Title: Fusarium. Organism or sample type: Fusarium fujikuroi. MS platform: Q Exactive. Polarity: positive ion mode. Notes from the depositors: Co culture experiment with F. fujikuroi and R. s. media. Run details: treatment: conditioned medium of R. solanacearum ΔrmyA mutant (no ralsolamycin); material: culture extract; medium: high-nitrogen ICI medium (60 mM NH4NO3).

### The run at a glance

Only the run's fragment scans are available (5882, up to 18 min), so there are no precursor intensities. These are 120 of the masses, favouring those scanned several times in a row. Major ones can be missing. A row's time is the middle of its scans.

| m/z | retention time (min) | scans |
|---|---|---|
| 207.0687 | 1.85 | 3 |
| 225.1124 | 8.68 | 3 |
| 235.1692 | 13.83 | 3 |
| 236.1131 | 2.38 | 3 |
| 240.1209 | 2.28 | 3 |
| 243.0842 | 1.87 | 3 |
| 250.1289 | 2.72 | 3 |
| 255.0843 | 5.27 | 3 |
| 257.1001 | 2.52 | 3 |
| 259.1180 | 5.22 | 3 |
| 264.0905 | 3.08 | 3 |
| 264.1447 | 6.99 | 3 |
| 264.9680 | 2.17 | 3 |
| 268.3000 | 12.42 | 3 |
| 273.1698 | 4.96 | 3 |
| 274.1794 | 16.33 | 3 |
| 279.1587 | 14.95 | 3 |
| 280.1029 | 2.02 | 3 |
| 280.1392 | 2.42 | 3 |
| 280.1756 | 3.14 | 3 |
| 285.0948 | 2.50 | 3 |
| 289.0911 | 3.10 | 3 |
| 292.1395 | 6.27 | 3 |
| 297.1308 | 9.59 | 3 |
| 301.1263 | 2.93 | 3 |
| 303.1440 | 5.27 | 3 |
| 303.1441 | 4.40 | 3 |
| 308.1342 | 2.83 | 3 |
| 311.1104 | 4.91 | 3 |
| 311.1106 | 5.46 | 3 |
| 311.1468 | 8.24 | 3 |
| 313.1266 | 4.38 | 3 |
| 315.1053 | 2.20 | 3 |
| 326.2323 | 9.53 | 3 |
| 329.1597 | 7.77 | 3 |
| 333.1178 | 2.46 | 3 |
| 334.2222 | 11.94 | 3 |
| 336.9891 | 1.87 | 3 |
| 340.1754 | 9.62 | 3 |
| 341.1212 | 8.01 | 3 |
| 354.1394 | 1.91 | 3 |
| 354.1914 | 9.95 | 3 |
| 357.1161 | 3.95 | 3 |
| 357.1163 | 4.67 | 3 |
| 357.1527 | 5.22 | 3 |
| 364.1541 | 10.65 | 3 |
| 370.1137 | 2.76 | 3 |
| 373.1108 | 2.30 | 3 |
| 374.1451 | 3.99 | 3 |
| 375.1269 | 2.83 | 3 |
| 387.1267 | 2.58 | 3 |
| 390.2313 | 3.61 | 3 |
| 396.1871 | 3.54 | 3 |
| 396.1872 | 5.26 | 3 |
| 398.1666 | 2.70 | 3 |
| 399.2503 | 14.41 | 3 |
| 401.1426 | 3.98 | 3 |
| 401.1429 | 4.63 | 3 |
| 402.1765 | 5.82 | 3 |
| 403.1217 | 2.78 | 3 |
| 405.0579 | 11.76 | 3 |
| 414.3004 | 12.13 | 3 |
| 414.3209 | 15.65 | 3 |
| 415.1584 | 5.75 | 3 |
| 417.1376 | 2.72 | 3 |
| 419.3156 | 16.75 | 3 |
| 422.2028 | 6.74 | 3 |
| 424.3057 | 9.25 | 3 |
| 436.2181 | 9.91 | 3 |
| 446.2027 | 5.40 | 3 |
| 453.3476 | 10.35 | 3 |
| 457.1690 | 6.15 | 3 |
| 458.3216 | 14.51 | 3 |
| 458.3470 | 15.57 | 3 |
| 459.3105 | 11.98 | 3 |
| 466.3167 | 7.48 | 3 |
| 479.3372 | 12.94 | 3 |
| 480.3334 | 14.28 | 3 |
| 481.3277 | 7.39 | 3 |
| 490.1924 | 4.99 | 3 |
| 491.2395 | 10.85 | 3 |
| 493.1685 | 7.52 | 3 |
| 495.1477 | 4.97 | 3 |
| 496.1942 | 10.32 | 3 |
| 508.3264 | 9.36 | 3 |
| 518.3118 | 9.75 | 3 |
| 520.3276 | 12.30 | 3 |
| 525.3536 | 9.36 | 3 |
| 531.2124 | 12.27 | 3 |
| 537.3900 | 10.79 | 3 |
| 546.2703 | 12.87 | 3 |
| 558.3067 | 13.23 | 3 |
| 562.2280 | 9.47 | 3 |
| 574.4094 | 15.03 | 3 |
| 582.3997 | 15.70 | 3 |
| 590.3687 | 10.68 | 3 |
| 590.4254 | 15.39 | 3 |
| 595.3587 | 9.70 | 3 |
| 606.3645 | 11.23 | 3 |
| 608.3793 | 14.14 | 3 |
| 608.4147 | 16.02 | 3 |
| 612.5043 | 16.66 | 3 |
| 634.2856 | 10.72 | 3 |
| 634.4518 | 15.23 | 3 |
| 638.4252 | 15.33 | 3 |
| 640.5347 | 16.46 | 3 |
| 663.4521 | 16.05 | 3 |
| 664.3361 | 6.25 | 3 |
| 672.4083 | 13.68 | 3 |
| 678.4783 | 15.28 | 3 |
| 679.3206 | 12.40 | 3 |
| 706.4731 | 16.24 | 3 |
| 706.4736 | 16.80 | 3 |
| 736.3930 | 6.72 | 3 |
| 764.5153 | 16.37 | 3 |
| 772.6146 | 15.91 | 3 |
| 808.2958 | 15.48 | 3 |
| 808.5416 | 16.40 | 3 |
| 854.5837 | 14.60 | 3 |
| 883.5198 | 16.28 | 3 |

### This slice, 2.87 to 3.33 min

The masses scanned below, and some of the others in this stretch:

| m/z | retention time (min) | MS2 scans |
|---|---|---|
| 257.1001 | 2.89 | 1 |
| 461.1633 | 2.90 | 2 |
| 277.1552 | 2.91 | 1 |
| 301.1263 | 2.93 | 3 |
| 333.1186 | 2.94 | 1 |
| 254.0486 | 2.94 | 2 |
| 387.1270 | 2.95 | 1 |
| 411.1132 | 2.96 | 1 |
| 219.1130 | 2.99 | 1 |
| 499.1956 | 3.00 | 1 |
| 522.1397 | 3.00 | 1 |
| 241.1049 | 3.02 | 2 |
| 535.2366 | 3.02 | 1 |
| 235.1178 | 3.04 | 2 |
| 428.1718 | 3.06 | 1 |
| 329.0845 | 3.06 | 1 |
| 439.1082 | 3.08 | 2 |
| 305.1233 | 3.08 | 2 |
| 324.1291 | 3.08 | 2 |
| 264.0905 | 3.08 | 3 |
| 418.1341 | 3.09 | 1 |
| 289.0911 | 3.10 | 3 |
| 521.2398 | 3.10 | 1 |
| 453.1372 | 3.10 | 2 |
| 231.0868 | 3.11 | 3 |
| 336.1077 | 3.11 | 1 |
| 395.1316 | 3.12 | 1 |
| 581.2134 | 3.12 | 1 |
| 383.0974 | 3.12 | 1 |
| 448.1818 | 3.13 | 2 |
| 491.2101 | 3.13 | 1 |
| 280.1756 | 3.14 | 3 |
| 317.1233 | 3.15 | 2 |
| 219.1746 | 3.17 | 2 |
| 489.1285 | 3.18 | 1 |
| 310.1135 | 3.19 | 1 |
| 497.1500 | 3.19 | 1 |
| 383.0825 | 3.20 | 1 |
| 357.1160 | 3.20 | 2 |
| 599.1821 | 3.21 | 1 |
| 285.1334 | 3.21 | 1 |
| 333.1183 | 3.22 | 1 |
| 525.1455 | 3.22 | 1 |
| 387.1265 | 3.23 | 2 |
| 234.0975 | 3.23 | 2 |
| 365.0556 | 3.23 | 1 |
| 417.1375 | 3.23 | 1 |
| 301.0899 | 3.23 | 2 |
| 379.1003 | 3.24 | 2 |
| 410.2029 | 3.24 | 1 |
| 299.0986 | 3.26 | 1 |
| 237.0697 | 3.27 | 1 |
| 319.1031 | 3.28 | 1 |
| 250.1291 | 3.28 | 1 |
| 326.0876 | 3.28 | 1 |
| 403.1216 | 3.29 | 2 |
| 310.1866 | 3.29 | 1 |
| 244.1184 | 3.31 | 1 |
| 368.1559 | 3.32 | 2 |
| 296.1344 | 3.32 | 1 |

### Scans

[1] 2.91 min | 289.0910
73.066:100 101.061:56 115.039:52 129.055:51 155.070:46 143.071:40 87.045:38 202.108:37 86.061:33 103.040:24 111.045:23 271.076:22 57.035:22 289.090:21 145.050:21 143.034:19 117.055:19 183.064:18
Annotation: Neutral losses: C6H10O4 to 143.034. Small ions: 117.055 C5H9O3+, 115.039 C5H7O3+, 103.040 C4H7O3+, 101.061 C5H9O2+, 87.045 C4H7O2+, 86.061 C4H8NO+, 73.066 C4H9O+, 57.035 C3H5O+. No formula scored well. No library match.

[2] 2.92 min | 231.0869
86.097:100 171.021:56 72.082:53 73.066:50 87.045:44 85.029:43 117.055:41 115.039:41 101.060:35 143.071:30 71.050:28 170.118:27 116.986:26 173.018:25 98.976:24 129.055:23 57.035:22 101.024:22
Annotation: Neutral losses: C6H10O4 to 85.029. Small ions: 117.055 C5H9O3+, 115.039 C5H7O3+, 101.060 C5H9O2+, 101.024 C4H5O3+, 87.045 C4H7O2+, 85.029 C4H5O2+, 73.066 C4H9O+, 72.082 C4H10N+, 71.050 C4H7O+, 57.035 C3H5O+. No formula scored well. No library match.

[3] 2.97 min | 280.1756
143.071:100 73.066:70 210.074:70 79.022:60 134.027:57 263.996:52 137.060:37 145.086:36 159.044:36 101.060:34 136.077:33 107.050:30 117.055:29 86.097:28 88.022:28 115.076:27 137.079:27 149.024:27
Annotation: Ion formula probably C12H26NO6+. This scan alone may not settle the call. Estimated probability 0.86.
Peak assignments: 145.086 C7H13O3+; 137.060 C8H9O2+; 117.055 C5H9O3+; 115.076 C6H11O2+; 107.050 C7H7O+; 101.060 C5H9O2+; 73.066 C4H9O+

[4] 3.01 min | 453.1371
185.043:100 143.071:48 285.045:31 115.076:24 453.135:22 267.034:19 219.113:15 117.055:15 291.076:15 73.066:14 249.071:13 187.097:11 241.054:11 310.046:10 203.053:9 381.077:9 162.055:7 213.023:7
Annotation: C19H26NaO11+; most likely C19H26O11 as [M+Na]+. No structure assigned. This scan alone may not settle the call. Estimated probability 0.73.
Peak assignments: 453.135 precursor; 267.034 C6H12NaO10+; 203.053 C6H12NaO6+; 187.097 C9H15O4+; 185.043 C6H10NaO5+; 117.055 C5H9O3+; 115.076 C6H11O2+; 73.066 C4H9O+

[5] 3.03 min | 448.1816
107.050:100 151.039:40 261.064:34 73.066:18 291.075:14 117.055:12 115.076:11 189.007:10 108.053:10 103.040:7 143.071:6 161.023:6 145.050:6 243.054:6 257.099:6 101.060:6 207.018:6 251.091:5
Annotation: Appears at about the same time as scan 4, and together they fit one molecule, C19H26O11, as [M+Na]+ there and [M+NH4]+ here. So this ion is probably C19H30NO11+.
Peak assignments: 251.091 C13H15O5+; 161.023 C9H5O3+; 151.039 C8H7O3+; 145.050 C6H9O4+; 117.055 C5H9O3+; 115.076 C6H11O2+; 107.050 C7H7O+; 103.040 C4H7O3+; 101.060 C5H9O2+; 73.066 C4H9O+

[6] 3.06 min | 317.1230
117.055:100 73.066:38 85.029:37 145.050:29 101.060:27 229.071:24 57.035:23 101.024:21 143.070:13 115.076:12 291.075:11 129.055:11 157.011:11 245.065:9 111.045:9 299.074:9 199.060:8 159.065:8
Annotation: Formula candidates: C14H21O8+, score 0.86. Top candidate: [M+H]+ of C14H20O8. If C14H21O8+: assigned ions: 245.065 C10H13O7+, 229.071 C10H13O6+, 199.060 C9H11O5+, 159.065 C7H11O4+, 145.050 C6H9O4+, 129.055 C6H9O3+, 117.055 C5H9O3+, 115.076 C6H11O2+, 111.045 C6H7O2+, 101.060 C5H9O2+, 101.024 C4H5O3+, 85.029 C4H5O2+, 73.066 C4H9O+, 57.035 C3H5O+. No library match.

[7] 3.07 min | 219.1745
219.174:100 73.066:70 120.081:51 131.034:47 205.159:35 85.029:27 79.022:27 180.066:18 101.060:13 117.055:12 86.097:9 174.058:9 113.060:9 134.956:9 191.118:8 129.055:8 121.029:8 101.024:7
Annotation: Small ions: 73.066 C4H9O+. No formula scored well. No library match.

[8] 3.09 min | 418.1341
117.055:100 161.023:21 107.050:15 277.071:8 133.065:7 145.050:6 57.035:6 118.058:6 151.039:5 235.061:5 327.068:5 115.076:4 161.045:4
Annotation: Ion formula probably C17H24NO11+. Estimated probability 0.56.
Peak assignments: 277.071 C14H13O6+; 235.061 C12H11O5+; 161.045 C6H9O5+; 161.023 C9H5O3+; 151.039 C8H7O3+; 145.050 C6H9O4+; 133.065 C9H9O+; 117.055 C5H9O3+; 115.076 C6H11O2+; 107.050 C7H7O+; 57.035 C3H5O+

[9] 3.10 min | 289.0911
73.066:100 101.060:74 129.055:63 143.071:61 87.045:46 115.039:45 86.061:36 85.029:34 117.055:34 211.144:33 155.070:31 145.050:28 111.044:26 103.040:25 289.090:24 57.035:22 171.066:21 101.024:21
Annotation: Ion formula probably C12H17O8+. Estimated probability 0.51.
Peak assignments: 289.090 precursor; 171.066 C8H11O4+; 155.070 C8H11O3+; 145.050 C6H9O4+; 129.055 C6H9O3+; 117.055 C5H9O3+; 115.039 C5H7O3+; 111.044 C6H7O2+; 103.040 C4H7O3+; 101.060 C5H9O2+; 101.024 C4H5O3+; 87.045 C4H7O2+; 85.029 C4H5O2+; 73.066 C4H9O+; 57.035 C3H5O+

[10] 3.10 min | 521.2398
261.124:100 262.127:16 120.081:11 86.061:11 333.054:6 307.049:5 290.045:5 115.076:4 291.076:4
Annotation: Ion formula C28H33N4O6+; adduct and structure open. Estimated probability 1.00. Class: Carboxylic acids and derivatives.
Peak assignments: 291.076 C17H11N2O3+; 261.124 C14H17N2O3+; 120.081 C8H10N+; 115.076 C6H11O2+; 86.061 C4H8NO+

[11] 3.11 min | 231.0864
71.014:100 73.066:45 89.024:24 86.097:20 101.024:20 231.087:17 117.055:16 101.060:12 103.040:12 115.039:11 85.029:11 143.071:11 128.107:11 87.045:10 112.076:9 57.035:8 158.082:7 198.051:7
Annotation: Level 4: C10H14O6 | [M+H]+.
Peak assignments: 231.087 precursor; 117.055 C5H9O3+; 115.039 C5H7O3+; 103.040 C4H7O3+; 101.060 C5H9O2+; 101.024 C4H5O3+; 89.024 C3H5O3+; 87.045 C4H7O2+; 85.029 C4H5O2+; 73.066 C4H9O+; 71.014 C3H3O2+; 57.035 C3H5O+

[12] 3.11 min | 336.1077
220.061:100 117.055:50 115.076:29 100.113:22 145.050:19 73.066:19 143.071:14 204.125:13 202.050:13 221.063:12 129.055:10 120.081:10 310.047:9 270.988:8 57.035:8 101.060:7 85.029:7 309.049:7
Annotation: Ion formula probably C16H18NO7+. Estimated probability 0.78.
Peak assignments: 220.061 C11H10NO4+; 202.050 C11H8NO3+; 145.050 C6H9O4+; 129.055 C6H9O3+; 120.081 C8H10N+; 117.055 C5H9O3+; 115.076 C6H11O2+; 101.060 C5H9O2+; 85.029 C4H5O2+; 73.066 C4H9O+; 57.035 C3H5O+

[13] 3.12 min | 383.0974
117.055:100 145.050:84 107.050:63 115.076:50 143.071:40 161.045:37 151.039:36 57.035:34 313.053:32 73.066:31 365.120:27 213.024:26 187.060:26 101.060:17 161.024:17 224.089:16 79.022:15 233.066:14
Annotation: Ion formula probably C17H19O10+. Estimated probability 0.59.
Peak assignments: 233.066 C9H13O7+; 213.024 C5H9O9+; 187.060 C8H11O5+; 161.045 C6H9O5+; 161.024 C9H5O3+; 151.039 C8H7O3+; 145.050 C6H9O4+; 117.055 C5H9O3+; 115.076 C6H11O2+; 107.050 C7H7O+; 101.060 C5H9O2+; 73.066 C4H9O+; 57.035 C3H5O+

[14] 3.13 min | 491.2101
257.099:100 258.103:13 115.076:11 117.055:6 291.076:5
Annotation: Ion formula probably C20H36NaO12+. This ion alone may not settle the call. Estimated probability 0.57.
Peak assignments: 257.099 C10H18NaO6+; 117.055 C5H9O3+; 115.076 C6H11O2+

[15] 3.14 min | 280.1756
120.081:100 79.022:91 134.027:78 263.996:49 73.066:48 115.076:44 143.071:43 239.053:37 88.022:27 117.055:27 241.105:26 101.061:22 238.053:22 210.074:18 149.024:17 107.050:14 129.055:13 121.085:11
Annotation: Ion formula probably C12H26NO6+.

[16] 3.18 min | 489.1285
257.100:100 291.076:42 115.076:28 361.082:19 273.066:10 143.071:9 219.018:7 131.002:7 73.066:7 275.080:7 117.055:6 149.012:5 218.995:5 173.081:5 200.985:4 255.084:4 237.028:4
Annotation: Small ions: 117.055 C5H9O3+, 73.066 C4H9O+. No formula scored well. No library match.

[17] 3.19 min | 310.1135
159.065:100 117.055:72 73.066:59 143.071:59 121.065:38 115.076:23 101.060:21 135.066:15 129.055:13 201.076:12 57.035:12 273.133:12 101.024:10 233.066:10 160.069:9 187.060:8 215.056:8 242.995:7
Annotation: C11H20NO9+; most likely C11H16O9 as [M+NH4]+. No structure assigned. Estimated probability 0.95.
Peak assignments: 233.066 C9H13O7+ (loss of C2H7NO2); 215.056 C9H11O6+; 201.076 C9H13O5+; 187.060 C8H11O5+; 159.065 C7H11O4+; 135.066 C5H11O4+; 129.055 C6H9O3+; 121.065 C8H9O+; 117.055 C5H9O3+; 115.076 C6H11O2+; 101.060 C5H9O2+; 101.024 C4H5O3+; 73.066 C4H9O+; 57.035 C3H5O+

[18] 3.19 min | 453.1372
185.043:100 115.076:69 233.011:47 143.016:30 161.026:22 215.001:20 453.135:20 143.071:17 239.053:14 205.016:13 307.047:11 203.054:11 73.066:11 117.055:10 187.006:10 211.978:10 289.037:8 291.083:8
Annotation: Ion formula probably C19H26NaO11+. This scan alone may not settle the call. Estimated probability 0.66.
Peak assignments: 453.135 precursor; 239.053 C9H12NaO6+; 203.054 C6H12NaO6+; 185.043 C6H10NaO5+; 117.055 C5H9O3+; 115.076 C6H11O2+; 73.066 C4H9O+

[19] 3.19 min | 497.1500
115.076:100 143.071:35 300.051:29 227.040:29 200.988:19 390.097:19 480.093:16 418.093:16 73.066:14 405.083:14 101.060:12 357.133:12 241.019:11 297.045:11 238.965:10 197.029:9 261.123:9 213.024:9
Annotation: Small ions: 73.066 C4H9O+. No formula scored well. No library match.

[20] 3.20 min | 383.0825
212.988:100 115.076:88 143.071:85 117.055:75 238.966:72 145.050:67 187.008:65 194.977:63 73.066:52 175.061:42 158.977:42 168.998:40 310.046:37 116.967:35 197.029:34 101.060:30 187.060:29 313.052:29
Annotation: Small ions: 117.055 C5H9O3+, 101.060 C5H9O2+, 73.066 C4H9O+. No formula scored well. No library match.

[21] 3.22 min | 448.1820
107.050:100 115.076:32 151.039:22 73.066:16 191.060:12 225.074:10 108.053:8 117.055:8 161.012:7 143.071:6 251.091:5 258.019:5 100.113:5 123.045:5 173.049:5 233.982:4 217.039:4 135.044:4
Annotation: This mass peaks at the same time as that of scan 4, and together they fit one molecule, C19H26O11, as [M+Na]+ there and [M+NH4]+ here. So this ion is probably C19H30NO11+.
Peak assignments: 251.091 C13H15O5+; 191.060 C10H9NO3+•; 151.039 C8H7O3+; 135.044 C8H7O2+; 123.045 C7H7O2+; 117.055 C5H9O3+; 115.076 C6H11O2+; 107.050 C7H7O+; 73.066 C4H9O+

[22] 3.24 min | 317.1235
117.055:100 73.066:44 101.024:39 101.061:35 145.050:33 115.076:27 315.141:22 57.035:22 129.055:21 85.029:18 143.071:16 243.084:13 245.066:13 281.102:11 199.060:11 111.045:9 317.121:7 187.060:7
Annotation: Formula candidates: C14H21O8+, score 0.84. Top candidate: [M+H]+ of C14H20O8. If C14H21O8+: fragments: 281.102 C14H17O6+, 245.066 C10H13O7+, 199.060 C9H11O5+, 187.060 C8H11O5+, 145.050 C6H9O4+, 129.055 C6H9O3+, 117.055 C5H9O3+, 115.076 C6H11O2+, 111.045 C6H7O2+, 101.061 C5H9O2+, 101.024 C4H5O3+, 85.029 C4H5O2+, 73.066 C4H9O+, 57.035 C3H5O+. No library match.

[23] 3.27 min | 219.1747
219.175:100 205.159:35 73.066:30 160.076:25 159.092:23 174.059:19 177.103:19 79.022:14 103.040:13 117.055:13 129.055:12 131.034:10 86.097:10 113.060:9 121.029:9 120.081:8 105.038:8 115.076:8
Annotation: Small ions: 73.066 C4H9O+. No formula scored well. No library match.

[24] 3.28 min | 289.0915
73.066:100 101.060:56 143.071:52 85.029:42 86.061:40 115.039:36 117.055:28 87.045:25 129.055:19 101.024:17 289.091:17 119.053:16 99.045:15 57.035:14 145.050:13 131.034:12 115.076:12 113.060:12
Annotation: Ion formula probably C12H17O8+. Estimated probability 0.51.
Peak assignments: 289.091 precursor; 145.050 C6H9O4+; 131.034 C5H7O4+; 129.055 C6H9O3+; 117.055 C5H9O3+; 115.076 C6H11O2+; 115.039 C5H7O3+; 113.060 C6H9O2+; 101.060 C5H9O2+; 101.024 C4H5O3+; 99.045 C5H7O2+; 87.045 C4H7O2+; 85.029 C4H5O2+; 73.066 C4H9O+; 57.035 C3H5O+

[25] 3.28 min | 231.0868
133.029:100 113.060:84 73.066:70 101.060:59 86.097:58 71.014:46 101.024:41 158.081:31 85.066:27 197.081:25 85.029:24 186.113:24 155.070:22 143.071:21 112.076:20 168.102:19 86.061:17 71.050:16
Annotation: Neutral losses: C6H10O4 to 85.029. Small ions: 101.060 C5H9O2+, 101.024 C4H5O3+, 86.061 C4H8NO+, 85.066 C5H9O+, 85.029 C4H5O2+, 73.066 C4H9O+, 71.050 C4H7O+, 71.014 C3H3O2+. No formula scored well. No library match.

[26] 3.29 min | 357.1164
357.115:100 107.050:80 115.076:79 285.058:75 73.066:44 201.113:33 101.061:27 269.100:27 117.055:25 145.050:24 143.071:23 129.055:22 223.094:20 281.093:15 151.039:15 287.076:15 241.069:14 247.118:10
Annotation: Small ions: 117.055 C5H9O3+, 101.061 C5H9O2+, 73.066 C4H9O+. Formula candidates: C10H22N4O8P+, score 0.10. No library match.

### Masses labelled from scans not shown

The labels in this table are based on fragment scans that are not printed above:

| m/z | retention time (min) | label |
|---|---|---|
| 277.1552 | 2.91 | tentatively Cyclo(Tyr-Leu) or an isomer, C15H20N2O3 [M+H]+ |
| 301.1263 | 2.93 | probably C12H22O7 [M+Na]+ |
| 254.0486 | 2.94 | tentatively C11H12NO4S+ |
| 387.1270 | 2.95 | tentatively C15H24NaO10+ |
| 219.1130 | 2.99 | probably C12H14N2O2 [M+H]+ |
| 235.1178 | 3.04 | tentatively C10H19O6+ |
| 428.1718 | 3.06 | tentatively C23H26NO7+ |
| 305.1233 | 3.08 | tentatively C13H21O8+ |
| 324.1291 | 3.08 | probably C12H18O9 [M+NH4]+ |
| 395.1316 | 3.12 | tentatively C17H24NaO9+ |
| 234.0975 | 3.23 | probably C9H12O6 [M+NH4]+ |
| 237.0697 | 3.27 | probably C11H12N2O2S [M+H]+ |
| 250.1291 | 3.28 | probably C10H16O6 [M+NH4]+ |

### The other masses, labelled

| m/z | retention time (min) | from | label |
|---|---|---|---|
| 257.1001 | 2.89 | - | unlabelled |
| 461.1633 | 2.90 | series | probably a PEG-type polymer or detergent, in a series 44.026 Da apart in neutral mass |
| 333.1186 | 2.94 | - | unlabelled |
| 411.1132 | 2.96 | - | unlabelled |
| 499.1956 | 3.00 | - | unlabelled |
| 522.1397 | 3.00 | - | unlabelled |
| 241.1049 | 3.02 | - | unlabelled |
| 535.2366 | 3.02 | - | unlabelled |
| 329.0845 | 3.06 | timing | probably [M+Na]+ of the molecule that gives 324.1291 (C12H18O9) |
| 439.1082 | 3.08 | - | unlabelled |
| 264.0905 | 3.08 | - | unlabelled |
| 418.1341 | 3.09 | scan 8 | tentatively C17H24NO11+ |
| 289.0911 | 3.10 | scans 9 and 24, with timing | probably [M+H-H2O]+ of the molecule that gives 324.1291 (C12H18O9) |
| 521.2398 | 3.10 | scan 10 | C28H33N4O6+ |
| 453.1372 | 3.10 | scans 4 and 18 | probably C19H26O11 [M+Na]+ |
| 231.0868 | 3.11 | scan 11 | probably C10H14O6 [M+H]+ |
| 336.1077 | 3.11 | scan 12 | tentatively C16H18NO7+ |
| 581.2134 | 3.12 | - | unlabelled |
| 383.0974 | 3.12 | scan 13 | tentatively C17H19O10+ |
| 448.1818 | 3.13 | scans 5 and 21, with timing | probably [M+NH4]+ of the molecule that gives 453.1372 (C19H26O11) |
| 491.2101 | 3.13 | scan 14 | tentatively C20H36NaO12+ |
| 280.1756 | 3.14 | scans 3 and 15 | tentatively C12H26NO6+ |
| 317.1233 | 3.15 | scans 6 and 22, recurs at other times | unlabelled (perhaps background, or a peak's tail) |
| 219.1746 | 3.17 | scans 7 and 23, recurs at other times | unlabelled (perhaps background, or a peak's tail) |
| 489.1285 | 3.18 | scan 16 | unlabelled |
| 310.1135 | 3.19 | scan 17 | probably C11H16O9 [M+NH4]+ |
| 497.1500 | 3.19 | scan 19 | unlabelled |
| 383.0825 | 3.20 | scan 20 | unlabelled |
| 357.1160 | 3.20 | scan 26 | unlabelled |
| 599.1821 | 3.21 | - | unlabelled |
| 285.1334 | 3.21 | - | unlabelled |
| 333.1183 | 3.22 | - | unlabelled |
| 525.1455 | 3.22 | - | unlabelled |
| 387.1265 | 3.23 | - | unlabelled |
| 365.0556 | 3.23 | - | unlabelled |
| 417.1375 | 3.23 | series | probably a PEG-type polymer or detergent, in a series 44.026 Da apart in neutral mass |
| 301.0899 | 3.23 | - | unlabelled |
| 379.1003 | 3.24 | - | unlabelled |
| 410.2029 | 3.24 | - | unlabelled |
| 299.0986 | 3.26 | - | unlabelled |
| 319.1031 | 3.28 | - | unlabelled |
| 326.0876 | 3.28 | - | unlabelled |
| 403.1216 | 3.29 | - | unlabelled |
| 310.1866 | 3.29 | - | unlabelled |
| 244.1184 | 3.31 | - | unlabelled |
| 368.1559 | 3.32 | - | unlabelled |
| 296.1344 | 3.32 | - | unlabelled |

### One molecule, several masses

- At 3.08 min, 3 masses probably come from one molecule, C12H18O9: 324.1291 [M+NH4]+, 329.0845 [M+Na]+ and 289.0911 [M+H-H2O]+.
- At 3.10 min, 2 masses probably come from one molecule, C19H26O11: 453.1372 [M+Na]+ and 448.1818 [M+NH4]+.